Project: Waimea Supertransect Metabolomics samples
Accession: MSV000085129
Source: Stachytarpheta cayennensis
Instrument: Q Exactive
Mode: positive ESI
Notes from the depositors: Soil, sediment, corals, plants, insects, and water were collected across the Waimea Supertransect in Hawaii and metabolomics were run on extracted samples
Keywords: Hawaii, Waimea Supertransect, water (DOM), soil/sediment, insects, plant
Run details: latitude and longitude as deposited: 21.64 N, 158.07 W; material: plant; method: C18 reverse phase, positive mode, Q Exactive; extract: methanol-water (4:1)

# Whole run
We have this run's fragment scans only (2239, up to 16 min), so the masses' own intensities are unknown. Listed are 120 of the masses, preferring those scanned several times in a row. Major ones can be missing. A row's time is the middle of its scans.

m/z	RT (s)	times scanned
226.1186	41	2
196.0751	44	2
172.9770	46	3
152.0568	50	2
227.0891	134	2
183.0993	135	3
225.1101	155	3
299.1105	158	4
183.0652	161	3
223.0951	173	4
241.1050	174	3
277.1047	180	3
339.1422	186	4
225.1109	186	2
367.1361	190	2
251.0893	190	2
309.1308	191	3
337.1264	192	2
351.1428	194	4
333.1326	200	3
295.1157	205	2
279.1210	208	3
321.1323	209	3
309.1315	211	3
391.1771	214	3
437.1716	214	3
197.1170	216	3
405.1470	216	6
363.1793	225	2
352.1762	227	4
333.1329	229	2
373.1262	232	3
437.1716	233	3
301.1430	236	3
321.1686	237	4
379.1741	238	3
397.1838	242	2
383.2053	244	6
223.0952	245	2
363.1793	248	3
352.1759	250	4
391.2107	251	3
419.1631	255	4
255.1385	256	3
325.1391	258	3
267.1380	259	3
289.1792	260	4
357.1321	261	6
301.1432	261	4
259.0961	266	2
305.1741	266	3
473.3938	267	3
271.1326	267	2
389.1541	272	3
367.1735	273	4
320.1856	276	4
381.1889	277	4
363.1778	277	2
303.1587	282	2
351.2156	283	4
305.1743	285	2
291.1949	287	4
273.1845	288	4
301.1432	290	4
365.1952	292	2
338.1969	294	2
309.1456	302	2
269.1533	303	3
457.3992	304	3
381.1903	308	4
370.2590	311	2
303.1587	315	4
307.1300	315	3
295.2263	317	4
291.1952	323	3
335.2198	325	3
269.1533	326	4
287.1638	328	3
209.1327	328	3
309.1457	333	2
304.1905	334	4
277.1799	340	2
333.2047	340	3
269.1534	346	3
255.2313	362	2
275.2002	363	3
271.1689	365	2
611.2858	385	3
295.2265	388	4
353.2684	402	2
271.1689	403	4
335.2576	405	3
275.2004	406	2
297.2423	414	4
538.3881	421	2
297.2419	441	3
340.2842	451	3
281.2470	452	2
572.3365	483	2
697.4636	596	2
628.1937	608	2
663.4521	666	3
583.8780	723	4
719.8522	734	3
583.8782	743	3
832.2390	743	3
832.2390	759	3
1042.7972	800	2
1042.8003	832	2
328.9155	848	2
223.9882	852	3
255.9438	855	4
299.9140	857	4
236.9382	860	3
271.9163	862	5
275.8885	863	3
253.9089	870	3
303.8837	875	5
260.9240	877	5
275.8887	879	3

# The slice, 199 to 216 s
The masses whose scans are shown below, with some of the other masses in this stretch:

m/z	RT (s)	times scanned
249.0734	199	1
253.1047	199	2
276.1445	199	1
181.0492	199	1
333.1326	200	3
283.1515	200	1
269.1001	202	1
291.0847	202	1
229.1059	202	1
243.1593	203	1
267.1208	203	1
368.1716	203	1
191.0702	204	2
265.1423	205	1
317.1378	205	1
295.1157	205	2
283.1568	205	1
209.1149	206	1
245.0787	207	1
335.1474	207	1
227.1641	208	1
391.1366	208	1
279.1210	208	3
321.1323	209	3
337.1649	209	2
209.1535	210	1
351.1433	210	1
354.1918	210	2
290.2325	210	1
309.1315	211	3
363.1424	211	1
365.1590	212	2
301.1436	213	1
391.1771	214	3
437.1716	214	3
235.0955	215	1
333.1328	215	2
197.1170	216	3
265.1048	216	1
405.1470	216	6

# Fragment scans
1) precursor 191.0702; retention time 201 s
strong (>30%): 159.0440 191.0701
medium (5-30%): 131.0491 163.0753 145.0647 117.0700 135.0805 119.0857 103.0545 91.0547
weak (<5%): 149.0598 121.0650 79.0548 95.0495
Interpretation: The ion is C11H11O3+. Estimated probability 1.00.
Assigned peaks:
- 191.0701 C11H11O3+ (precursor)
- 163.0753 C10H11O2+ (CO lost)
- 159.0440 C10H7O2+ (CH4O lost)
- 149.0598 C9H9O2+ (C2H2O lost)
- 145.0647 C10H9O+ (CH2O2 lost)
- 135.0805 C9H11O+ (C2O2 lost)
- 131.0491 C9H7O+ (C2H4O2 lost)
- 121.0650 C8H9O+ (C3H2O2 lost)
- 119.0857 C9H11+ (C2O3 lost)
- 117.0700 C9H9+ (C2H2O3 lost)
- 103.0545 C8H7+ (C3H4O3 lost)
- 95.0495 C6H7O+ (C5H4O2 lost)
- 91.0547 C7H7+
- 79.0548 C6H7+

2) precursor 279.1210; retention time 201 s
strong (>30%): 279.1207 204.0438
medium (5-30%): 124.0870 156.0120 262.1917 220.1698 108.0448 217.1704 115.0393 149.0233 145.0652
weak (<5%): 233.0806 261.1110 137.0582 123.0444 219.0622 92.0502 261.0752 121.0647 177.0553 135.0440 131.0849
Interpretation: Mass differences fit H2O to 261.1110, C2H6O to 233.0806. Fragments with one fitting formula: 131.0849 C10H11+, 124.0870 C6H10N3+, 123.0444 C7H7O2+, 115.0393 C5H7O3+, 108.0448 C6H6NO+, 92.0502 C6H6N+. Formula: undetermined. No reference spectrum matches.

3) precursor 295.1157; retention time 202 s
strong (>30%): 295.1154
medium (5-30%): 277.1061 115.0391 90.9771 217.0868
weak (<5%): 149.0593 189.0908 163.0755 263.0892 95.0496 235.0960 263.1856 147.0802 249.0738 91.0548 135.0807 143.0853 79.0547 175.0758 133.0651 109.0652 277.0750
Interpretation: Mass differences fit H2O to 277.1061, CH4O to 263.0892, C2H4O2 to 235.0960, C6H10O4 to 149.0593. Fragments with one fitting formula: 143.0853 C11H11+, 115.0391 C5H7O3+, 109.0652 C7H9O+, 95.0496 C6H7O+, 91.0548 C7H7+, 79.0547 C6H7+. Often a marker: 91.0548 (benzyl or tropylium); isomers are possible. Formula: undetermined. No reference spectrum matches.

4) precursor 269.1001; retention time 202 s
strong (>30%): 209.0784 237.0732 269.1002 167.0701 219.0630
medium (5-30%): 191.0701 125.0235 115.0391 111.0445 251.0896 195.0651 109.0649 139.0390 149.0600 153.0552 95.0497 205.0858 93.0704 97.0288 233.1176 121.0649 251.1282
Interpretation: Tentative composition C11H18NaO6+. Estimated probability 0.72.
Assigned peaks:
- 269.1002 C11H18NaO6+ (precursor)
- 251.0896 C11H16NaO5+ (H2O lost)
- 237.0732 C10H14NaO5+ (CH4O lost)
- 209.0784 C9H14NaO4+ (C2H4O2 lost)
- 195.0651 C10H11O4+
- 191.0701 C11H11O3+
- 167.0701 C9H11O3+
- 153.0552 C8H9O3+
- 149.0600 C9H9O2+
- 139.0390 C7H7O3+
- 125.0235 C6H5O3+
- 121.0649 C8H9O+
- 115.0391 C5H7O3+
- 111.0445 C6H7O2+
- 109.0649 C7H9O+
- 97.0288 C5H5O2+
- 95.0497 C6H7O+
- 93.0704 C7H9+

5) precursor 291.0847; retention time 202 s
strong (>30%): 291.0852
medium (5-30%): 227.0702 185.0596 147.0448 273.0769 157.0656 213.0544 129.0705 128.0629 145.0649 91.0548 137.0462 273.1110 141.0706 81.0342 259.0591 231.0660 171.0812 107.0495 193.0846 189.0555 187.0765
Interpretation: [M+H]+ of C15H14O6; best candidate, uncertain: Plumericin, CC=C1C(=O)OC23C=CC4C(C(=O)OC)=COC(OC12)C43. Estimated probability 0.58.
Structure candidates for C15H14O6 [M+H]+, most likely first:
- Plumericin, CC=C1C(=O)OC23C=CC4C(C(=O)OC)=COC(OC12)C43: 0.58
- other: 0.42
Assigned peaks:
- 291.0852 C15H15O6+ (precursor)
- 273.0769 C15H13O5+ (H2O lost)
- 259.0591 C14H11O5+ (CH4O lost)
- 231.0660 C13H11O4+ (C2H4O2 lost)
- 227.0702 C14H11O3+ (CH2O2 + H2O lost)
- 213.0544 C13H9O3+ (C2H6O3 lost)
- 189.0555 C11H9O3+
- 187.0765 C12H11O2+
- 185.0596 C12H9O2+
- 171.0812 C12H11O+
- 157.0656 C11H9O+
- 147.0448 C9H7O2+
- 145.0649 C10H9O+
- 141.0706 C11H9+
- 129.0705 C10H9+
- 128.0629 C10H8+•
- 107.0495 C7H7O+
- 91.0548 C7H7+
- 81.0342 C5H5O+

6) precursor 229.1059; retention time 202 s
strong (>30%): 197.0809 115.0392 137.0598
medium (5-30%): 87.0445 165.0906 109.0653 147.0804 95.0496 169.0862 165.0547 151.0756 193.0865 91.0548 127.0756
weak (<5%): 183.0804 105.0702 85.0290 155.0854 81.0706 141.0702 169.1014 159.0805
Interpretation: Tentative composition C11H17O5+. Estimated probability 0.71.
Assigned peaks:
- 197.0809 C10H13O4+ (CH4O lost)
- 193.0865 C11H13O3+ (2 H2O lost)
- 169.0862 C9H13O3+ (C2H4O2 lost)
- 165.0906 C10H13O2+ (CH2O2 + H2O lost)
- 165.0547 C9H9O3+
- 151.0756 C9H11O2+ (C2H6O3 lost)
- 147.0804 C10H11O+
- 137.0598 C8H9O2+ (C3H8O3 lost)
- 127.0756 C7H11O2+
- 115.0392 C5H7O3+
- 109.0653 C7H9O+
- 105.0702 C8H9+
- 95.0496 C6H7O+
- 91.0548 C7H7+
- 87.0445 C4H7O2+
- 85.0290 C4H5O2+
- 81.0706 C6H9+

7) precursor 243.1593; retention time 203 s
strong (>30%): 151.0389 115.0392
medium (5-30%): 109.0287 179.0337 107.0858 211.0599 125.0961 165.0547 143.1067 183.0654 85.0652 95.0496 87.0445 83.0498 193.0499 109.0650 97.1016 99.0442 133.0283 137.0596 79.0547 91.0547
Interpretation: Tentative composition C13H23O4+. Another ion of the same compound would help confirm this. Much of the strong signal is not assigned to this ion.

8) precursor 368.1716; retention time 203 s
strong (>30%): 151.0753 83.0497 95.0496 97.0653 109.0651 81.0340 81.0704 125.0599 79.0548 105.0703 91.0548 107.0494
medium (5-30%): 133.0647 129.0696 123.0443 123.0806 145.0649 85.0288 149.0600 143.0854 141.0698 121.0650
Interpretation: Likely formula C18H22O7 ([M+NH4]+, ion C18H26NO7+). This scan alone may not settle the call. Estimated probability 0.82.
Assigned peaks:
- 151.0753 C9H11O2+
- 149.0600 C9H9O2+
- 145.0649 C10H9O+
- 143.0854 C11H11+
- 141.0698 C11H9+
- 133.0647 C9H9O+
- 129.0696 C10H9+
- 125.0599 C7H9O2+
- 123.0806 C8H11O+
- 123.0443 C7H7O2+
- 121.0650 C8H9O+
- 109.0651 C7H9O+
- 107.0494 C7H7O+
- 105.0703 C8H9+
- 97.0653 C6H9O+
- 95.0496 C6H7O+
- 91.0548 C7H7+
- 85.0288 C4H5O2+
- 83.0497 C5H7O+
- 81.0704 C6H9+
- 81.0340 C5H5O+
- 79.0548 C6H7+

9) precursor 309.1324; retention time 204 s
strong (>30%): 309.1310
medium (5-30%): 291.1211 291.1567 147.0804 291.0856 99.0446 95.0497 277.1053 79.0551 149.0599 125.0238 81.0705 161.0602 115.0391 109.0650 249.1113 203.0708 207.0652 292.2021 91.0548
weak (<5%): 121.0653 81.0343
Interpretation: Mass differences fit C2H4O2 to 249.1113, C6H10O5 to 147.0804. Fragments with one fitting formula: 125.0238 C6H5O3+, 121.0653 C8H9O+, 115.0391 C5H7O3+, 99.0446 C5H7O2+, 95.0497 C6H7O+, 91.0548 C7H7+, 81.0705 C6H9+, 81.0343 C5H5O+, 79.0551 C6H7+. Often a marker: 91.0548 (benzyl or tropylium); isomers are possible. Formula: undetermined. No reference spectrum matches.

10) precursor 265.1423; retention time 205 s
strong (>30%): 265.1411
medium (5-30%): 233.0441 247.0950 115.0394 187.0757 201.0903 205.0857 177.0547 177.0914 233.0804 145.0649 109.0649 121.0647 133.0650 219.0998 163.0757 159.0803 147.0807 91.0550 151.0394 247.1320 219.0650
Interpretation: Mass differences fit H2O to 247.1320. Fragments with one fitting formula: 115.0394 C5H7O3+, 91.0550 C7H7+. Often a marker: 91.0550 (benzyl or tropylium); isomers are possible. Formula: undetermined. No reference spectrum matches.

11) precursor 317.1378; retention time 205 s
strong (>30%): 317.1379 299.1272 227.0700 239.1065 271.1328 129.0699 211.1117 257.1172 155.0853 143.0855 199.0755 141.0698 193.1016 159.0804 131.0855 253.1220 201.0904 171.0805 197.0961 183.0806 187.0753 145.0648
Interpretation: The ion is C18H21O5+. Estimated probability 0.99.
Assigned peaks:
- 317.1379 C18H21O5+ (precursor)
- 299.1272 C18H19O4+ (H2O lost)
- 271.1328 C17H19O3+ (CH2O2 lost)
- 257.1172 C16H17O3+ (C2H4O2 lost)
- 253.1220 C17H17O2+ (CH2O2 + H2O lost)
- 239.1065 C16H15O2+ (C2H6O3 lost)
- 227.0700 C14H11O3+ (C4H10O2 lost)
- 211.1117 C15H15O+
- 201.0904 C13H13O2+
- 199.0755 C13H11O2+
- 197.0961 C14H13O+
- 193.1016 C15H13+
- 187.0753 C12H11O2+
- 183.0806 C13H11O+
- 171.0805 C12H11O+
- 159.0804 C11H11O+
- 155.0853 C12H11+
- 145.0648 C10H9O+
- 143.0855 C11H11+
- 141.0698 C11H9+
- 131.0855 C10H11+
- 129.0699 C10H9+

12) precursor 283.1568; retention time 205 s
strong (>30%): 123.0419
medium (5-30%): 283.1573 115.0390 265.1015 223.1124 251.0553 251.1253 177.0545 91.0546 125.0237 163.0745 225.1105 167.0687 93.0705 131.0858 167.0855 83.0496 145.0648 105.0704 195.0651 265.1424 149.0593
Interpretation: Fragments with one fitting formula: 131.0858 C10H11+, 105.0704 C8H9+, 93.0705 C7H9+, 91.0546 C7H7+, 83.0496 C5H7O+. Formula: undetermined. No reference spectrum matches.

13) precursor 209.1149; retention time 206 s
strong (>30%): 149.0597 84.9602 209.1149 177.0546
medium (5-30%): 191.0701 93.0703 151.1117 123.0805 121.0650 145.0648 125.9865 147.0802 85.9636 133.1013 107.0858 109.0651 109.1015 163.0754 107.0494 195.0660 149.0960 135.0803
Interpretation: Tentative composition C10H18NaO3+. The call may need more than this one scan. Much of the strong signal is not assigned to this ion.

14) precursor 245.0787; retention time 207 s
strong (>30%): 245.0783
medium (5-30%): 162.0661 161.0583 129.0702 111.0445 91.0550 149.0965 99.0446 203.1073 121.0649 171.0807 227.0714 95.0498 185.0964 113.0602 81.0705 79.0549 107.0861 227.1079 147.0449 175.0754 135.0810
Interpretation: Tentative composition C12H14NaO4+. Estimated probability 0.59.
Assigned peaks:
- 245.0783 C12H14NaO4+ (precursor)
- 175.0754 C11H11O2+ (CH3NaO2 lost)
- 171.0807 C12H11O+
- 161.0583 C8H10NaO2+ (C4H4O2 lost)
- 149.0965 C10H13O+ (C2HNaO3 lost)
- 147.0449 C9H7O2+ (C3H7NaO2 lost)
- 135.0810 C9H11O+
- 129.0702 C10H9+
- 121.0649 C8H9O+
- 113.0602 C6H9O2+
- 111.0445 C6H7O2+
- 107.0861 C8H11+
- 99.0446 C5H7O2+
- 95.0498 C6H7O+
- 91.0550 C7H7+
- 81.0705 C6H9+
- 79.0549 C6H7+

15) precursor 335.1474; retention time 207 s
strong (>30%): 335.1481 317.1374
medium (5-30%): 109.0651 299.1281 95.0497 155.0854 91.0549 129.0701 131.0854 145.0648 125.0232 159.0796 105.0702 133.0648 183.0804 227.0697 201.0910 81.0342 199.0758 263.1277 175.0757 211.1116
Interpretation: Tentative composition C18H23O6+. Estimated probability 0.82.
Assigned peaks:
- 335.1481 C18H23O6+ (precursor)
- 317.1374 C18H21O5+ (H2O lost)
- 299.1281 C18H19O4+ (2 H2O lost)
- 263.1277 C15H19O4+ (C3H4O2 lost)
- 211.1116 C15H15O+
- 201.0910 C13H13O2+
- 199.0758 C13H11O2+
- 183.0804 C13H11O+
- 175.0757 C11H11O2+
- 155.0854 C12H11+
- 145.0648 C10H9O+
- 133.0648 C9H9O+
- 131.0854 C10H11+
- 129.0701 C10H9+
- 125.0232 C6H5O3+
- 109.0651 C7H9O+
- 105.0702 C8H9+
- 95.0497 C6H7O+
- 91.0549 C7H7+
- 81.0342 C5H5O+

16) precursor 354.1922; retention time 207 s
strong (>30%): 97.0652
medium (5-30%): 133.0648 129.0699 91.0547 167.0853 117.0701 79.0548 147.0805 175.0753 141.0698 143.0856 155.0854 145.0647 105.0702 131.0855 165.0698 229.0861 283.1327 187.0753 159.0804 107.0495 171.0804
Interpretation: Fragments with one fitting formula: 155.0854 C12H11+, 143.0856 C11H11+, 141.0698 C11H9+, 131.0855 C10H11+, 129.0699 C10H9+, 117.0701 C9H9+, 107.0495 C7H7O+, 105.0702 C8H9+, 97.0652 C6H9O+, 91.0547 C7H7+, 79.0548 C6H7+. Often a marker: 91.0547 (benzyl or tropylium); isomers are possible. Tentative formulas, best first: C18H28NO6+, score 0.15. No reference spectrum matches.

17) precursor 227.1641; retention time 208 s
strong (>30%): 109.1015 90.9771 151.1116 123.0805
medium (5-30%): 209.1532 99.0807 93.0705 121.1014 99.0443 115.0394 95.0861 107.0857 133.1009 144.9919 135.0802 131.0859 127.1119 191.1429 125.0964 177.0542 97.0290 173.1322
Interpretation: Likely formula C13H22O3 ([M+H]+, ion C13H23O3+). Estimated probability 0.89.
Assigned peaks:
- 209.1532 C13H21O2+ (H2O lost)
- 191.1429 C13H19O+ (2 H2O lost)
- 173.1322 C13H17+ (3 H2O lost)
- 151.1116 C10H15O+ (C3H8O2 lost)
- 133.1009 C10H13+
- 131.0859 C10H11+
- 127.1119 C8H15O+
- 125.0964 C8H13O+
- 123.0805 C8H11O+
- 121.1014 C9H13+
- 115.0394 C5H7O3+
- 109.1015 C8H13+
- 107.0857 C8H11+
- 99.0807 C6H11O+
- 99.0443 C5H7O2+
- 97.0290 C5H5O2+
- 95.0861 C7H11+
- 93.0705 C7H9+

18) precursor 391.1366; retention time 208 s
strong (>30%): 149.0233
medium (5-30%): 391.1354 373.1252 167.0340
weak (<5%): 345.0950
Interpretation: Likely formula C18H24O8 ([M+Na]+, ion C18H24NaO8+). This scan alone may not settle the call. Estimated probability 0.85.
Assigned peaks:
- 391.1354 C18H24NaO8+ (precursor)
- 373.1252 C18H22NaO7+ (H2O lost)
- 345.0950 C16H18NaO7+ (C2H6O lost)
- 167.0340 C8H7O4+
- 149.0233 C8H5O3+

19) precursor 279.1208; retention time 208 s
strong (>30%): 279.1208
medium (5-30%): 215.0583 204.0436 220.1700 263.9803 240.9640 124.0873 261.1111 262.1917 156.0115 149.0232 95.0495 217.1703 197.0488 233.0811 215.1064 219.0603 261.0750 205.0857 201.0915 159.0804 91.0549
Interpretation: Mass differences fit H2O to 261.1111, CH2O2 + H2O to 215.1064. Fragments with one fitting formula: 95.0495 C6H7O+, 91.0549 C7H7+. Often a marker: 91.0549 (benzyl or tropylium); isomers are possible. Formula: undetermined. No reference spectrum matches.

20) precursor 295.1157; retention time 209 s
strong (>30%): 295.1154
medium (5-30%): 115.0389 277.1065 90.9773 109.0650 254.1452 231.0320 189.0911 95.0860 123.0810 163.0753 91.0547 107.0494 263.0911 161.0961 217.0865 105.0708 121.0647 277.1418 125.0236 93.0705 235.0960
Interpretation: Mass differences fit H2O to 277.1065, CH4O to 263.0911, C2H4O2 to 235.0960, C5H8O4 to 163.0753. Fragments with one fitting formula: 123.0810 C8H11O+, 115.0389 C5H7O3+, 105.0708 C8H9+, 95.0860 C7H11+, 93.0705 C7H9+, 91.0547 C7H7+. Often a marker: 91.0547 (benzyl or tropylium); isomers are possible. Formula: undetermined. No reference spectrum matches.

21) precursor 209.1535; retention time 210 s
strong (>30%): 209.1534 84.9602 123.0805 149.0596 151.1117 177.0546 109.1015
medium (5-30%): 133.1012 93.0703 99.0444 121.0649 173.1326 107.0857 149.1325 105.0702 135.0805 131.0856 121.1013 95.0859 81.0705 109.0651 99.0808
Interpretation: Elutes with scan 17, and together they fit one molecule, C13H22O3, as [M+H]+ there and [M+H-H2O]+ here. The ion is then C13H21O2+.
Assigned peaks:
- 209.1534 C13H21O2+ (precursor)
- 173.1326 C13H17+ (2 H2O lost)
- 151.1117 C10H15O+ (C3H6O lost)
- 149.1325 C11H17+ (C2H4O2 lost)
- 135.0805 C9H11O+ (C4H10O lost)
- 133.1012 C10H13+ (C3H8O2 lost)
- 131.0856 C10H11+
- 123.0805 C8H11O+ (C5H10O lost)
- 121.1013 C9H13+ (C4H8O2 lost)
- 121.0649 C8H9O+ (C5H12O lost)
- 109.1015 C8H13+
- 109.0651 C7H9O+
- 107.0857 C8H11+
- 105.0702 C8H9+
- 99.0808 C6H11O+
- 99.0444 C5H7O2+
- 95.0859 C7H11+
- 93.0703 C7H9+
- 81.0705 C6H9+

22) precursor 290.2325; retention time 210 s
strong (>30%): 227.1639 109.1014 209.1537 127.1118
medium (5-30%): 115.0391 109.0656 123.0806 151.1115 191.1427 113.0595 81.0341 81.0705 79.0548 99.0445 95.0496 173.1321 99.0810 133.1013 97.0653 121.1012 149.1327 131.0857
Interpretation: Likely formula C15H28O4 ([M+NH4]+, ion C15H32NO4+). Estimated probability 0.81.
Assigned peaks:
- 227.1639 C13H23O3+
- 209.1537 C13H21O2+
- 191.1427 C13H19O+
- 173.1321 C13H17+
- 151.1115 C10H15O+
- 149.1327 C11H17+
- 133.1013 C10H13+
- 131.0857 C10H11+
- 127.1118 C8H15O+
- 123.0806 C8H11O+
- 121.1012 C9H13+
- 115.0391 C5H7O3+
- 113.0595 C6H9O2+
- 109.1014 C8H13+
- 109.0656 C7H9O+
- 99.0810 C6H11O+
- 99.0445 C5H7O2+
- 97.0653 C6H9O+
- 95.0496 C6H7O+
- 81.0705 C6H9+
- 81.0341 C5H5O+
- 79.0548 C6H7+

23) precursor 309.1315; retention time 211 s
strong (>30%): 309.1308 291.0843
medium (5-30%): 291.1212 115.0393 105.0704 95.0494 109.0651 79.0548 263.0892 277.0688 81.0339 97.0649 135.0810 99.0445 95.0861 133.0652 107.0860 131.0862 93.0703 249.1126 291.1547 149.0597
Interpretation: Mass differences fit H2O to 291.1212, C2H6O to 263.0892. Fragments with one fitting formula: 135.0810 C9H11O+, 131.0862 C10H11+, 115.0393 C5H7O3+, 107.0860 C8H11+, 105.0704 C8H9+, 99.0445 C5H7O2+, 95.0861 C7H11+, 95.0494 C6H7O+, 93.0703 C7H9+, 81.0339 C5H5O+, 79.0548 C6H7+. Formula: undetermined. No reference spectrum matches.

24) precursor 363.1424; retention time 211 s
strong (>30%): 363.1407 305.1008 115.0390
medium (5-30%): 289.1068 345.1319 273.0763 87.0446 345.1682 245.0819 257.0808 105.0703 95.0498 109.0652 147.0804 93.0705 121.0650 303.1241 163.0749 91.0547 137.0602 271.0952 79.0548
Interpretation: Mass differences fit H2O to 345.1319. Tentative formulas, best first: C19H23O7+, score 0.89. Assuming C19H23O7+: fragment formulas: 345.1319 C19H21O6+, 305.1008 C16H17O6+, 303.1241 C17H19O5+, 289.1068 C16H17O5+, 273.0763 C15H13O5+, 257.0808 C15H13O4+, 245.0819 C14H13O4+, 163.0749 C10H11O2+, 147.0804 C10H11O+, 137.0602 C8H9O2+, 121.0650 C8H9O+, 115.0390 C5H7O3+, 109.0652 C7H9O+, 105.0703 C8H9+, 95.0498 C6H7O+, 93.0705 C7H9+, 91.0547 C7H7+, 87.0446 C4H7O2+, 79.0548 C6H7+. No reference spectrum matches.

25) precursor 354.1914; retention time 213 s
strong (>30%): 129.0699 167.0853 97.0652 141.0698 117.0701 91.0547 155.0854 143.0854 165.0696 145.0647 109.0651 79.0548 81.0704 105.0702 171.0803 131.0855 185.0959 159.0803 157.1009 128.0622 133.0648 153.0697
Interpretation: Tentative formulas, best first: C18H28NO6+, score 0.81. Assuming C18H28NO6+: peaks explained: 185.0959 C13H13O+, 171.0803 C12H11O+, 167.0853 C13H11+, 165.0696 C13H9+, 159.0803 C11H11O+, 157.1009 C12H13+, 155.0854 C12H11+, 153.0697 C12H9+, 145.0647 C10H9O+, 143.0854 C11H11+, 141.0698 C11H9+, 133.0648 C9H9O+, 131.0855 C10H11+, 129.0699 C10H9+, 117.0701 C9H9+, 109.0651 C7H9O+, 105.0702 C8H9+, 97.0652 C6H9O+, 91.0547 C7H7+, 81.0704 C6H9+, 79.0548 C6H7+. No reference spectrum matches. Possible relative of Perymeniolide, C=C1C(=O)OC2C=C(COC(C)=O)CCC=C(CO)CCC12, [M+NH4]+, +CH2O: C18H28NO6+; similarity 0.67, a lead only.

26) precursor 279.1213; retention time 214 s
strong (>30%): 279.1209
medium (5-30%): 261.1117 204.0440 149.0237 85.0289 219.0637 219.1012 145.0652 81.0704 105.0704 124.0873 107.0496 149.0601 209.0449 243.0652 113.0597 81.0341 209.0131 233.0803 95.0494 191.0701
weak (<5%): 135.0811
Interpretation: Mass differences fit H2O to 261.1117, C2H6O to 233.0803, C2H4O2 to 219.1012. Fragments with one fitting formula: 135.0811 C9H11O+, 107.0496 C7H7O+, 105.0704 C8H9+, 85.0289 C4H5O2+, 81.0704 C6H9+, 81.0341 C5H5O+. Formula: undetermined. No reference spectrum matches.

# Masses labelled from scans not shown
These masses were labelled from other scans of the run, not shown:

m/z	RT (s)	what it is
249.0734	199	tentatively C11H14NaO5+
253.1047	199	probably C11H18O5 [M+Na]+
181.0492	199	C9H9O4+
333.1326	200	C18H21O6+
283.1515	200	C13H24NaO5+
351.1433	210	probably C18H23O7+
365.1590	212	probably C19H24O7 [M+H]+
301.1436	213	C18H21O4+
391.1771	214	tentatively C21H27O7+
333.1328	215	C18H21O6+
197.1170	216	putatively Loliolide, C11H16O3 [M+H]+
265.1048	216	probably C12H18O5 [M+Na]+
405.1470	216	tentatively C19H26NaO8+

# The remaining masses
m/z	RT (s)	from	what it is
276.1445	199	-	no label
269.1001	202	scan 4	tentatively C11H18NaO6+
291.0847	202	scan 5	tentatively Plumericin, C15H14O6 [M+H]+
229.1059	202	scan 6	tentatively C11H17O5+
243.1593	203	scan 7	tentatively C13H23O4+ (the spectrum may be mixed)
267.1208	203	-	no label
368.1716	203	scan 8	probably C18H22O7 [M+NH4]+
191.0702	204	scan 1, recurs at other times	C11H11O3+ (perhaps background, or a peak's tail)
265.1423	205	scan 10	no label
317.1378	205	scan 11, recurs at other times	C18H21O5+ (perhaps background, or a peak's tail)
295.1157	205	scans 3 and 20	no label
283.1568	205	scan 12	no label
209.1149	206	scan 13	tentatively C10H18NaO3+ (the spectrum may be mixed)
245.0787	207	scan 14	tentatively C12H14NaO4+
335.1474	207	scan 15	tentatively C18H23O6+
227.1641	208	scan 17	probably C13H22O3 [M+H]+
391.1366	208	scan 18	probably C18H24O8 [M+Na]+
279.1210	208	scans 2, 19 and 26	no label
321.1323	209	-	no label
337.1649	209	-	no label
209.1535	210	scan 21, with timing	probably [M+H-H2O]+ of the molecule that gives 227.1641 (C13H22O3)
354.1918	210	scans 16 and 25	no label
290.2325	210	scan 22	probably C15H28O4 [M+NH4]+
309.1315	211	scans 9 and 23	no label
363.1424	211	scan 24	no label
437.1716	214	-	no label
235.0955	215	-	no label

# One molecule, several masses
- At 208 s, 2 masses probably come from one molecule, C13H22O3: 227.1641 [M+H]+ and 209.1535 [M+H-H2O]+.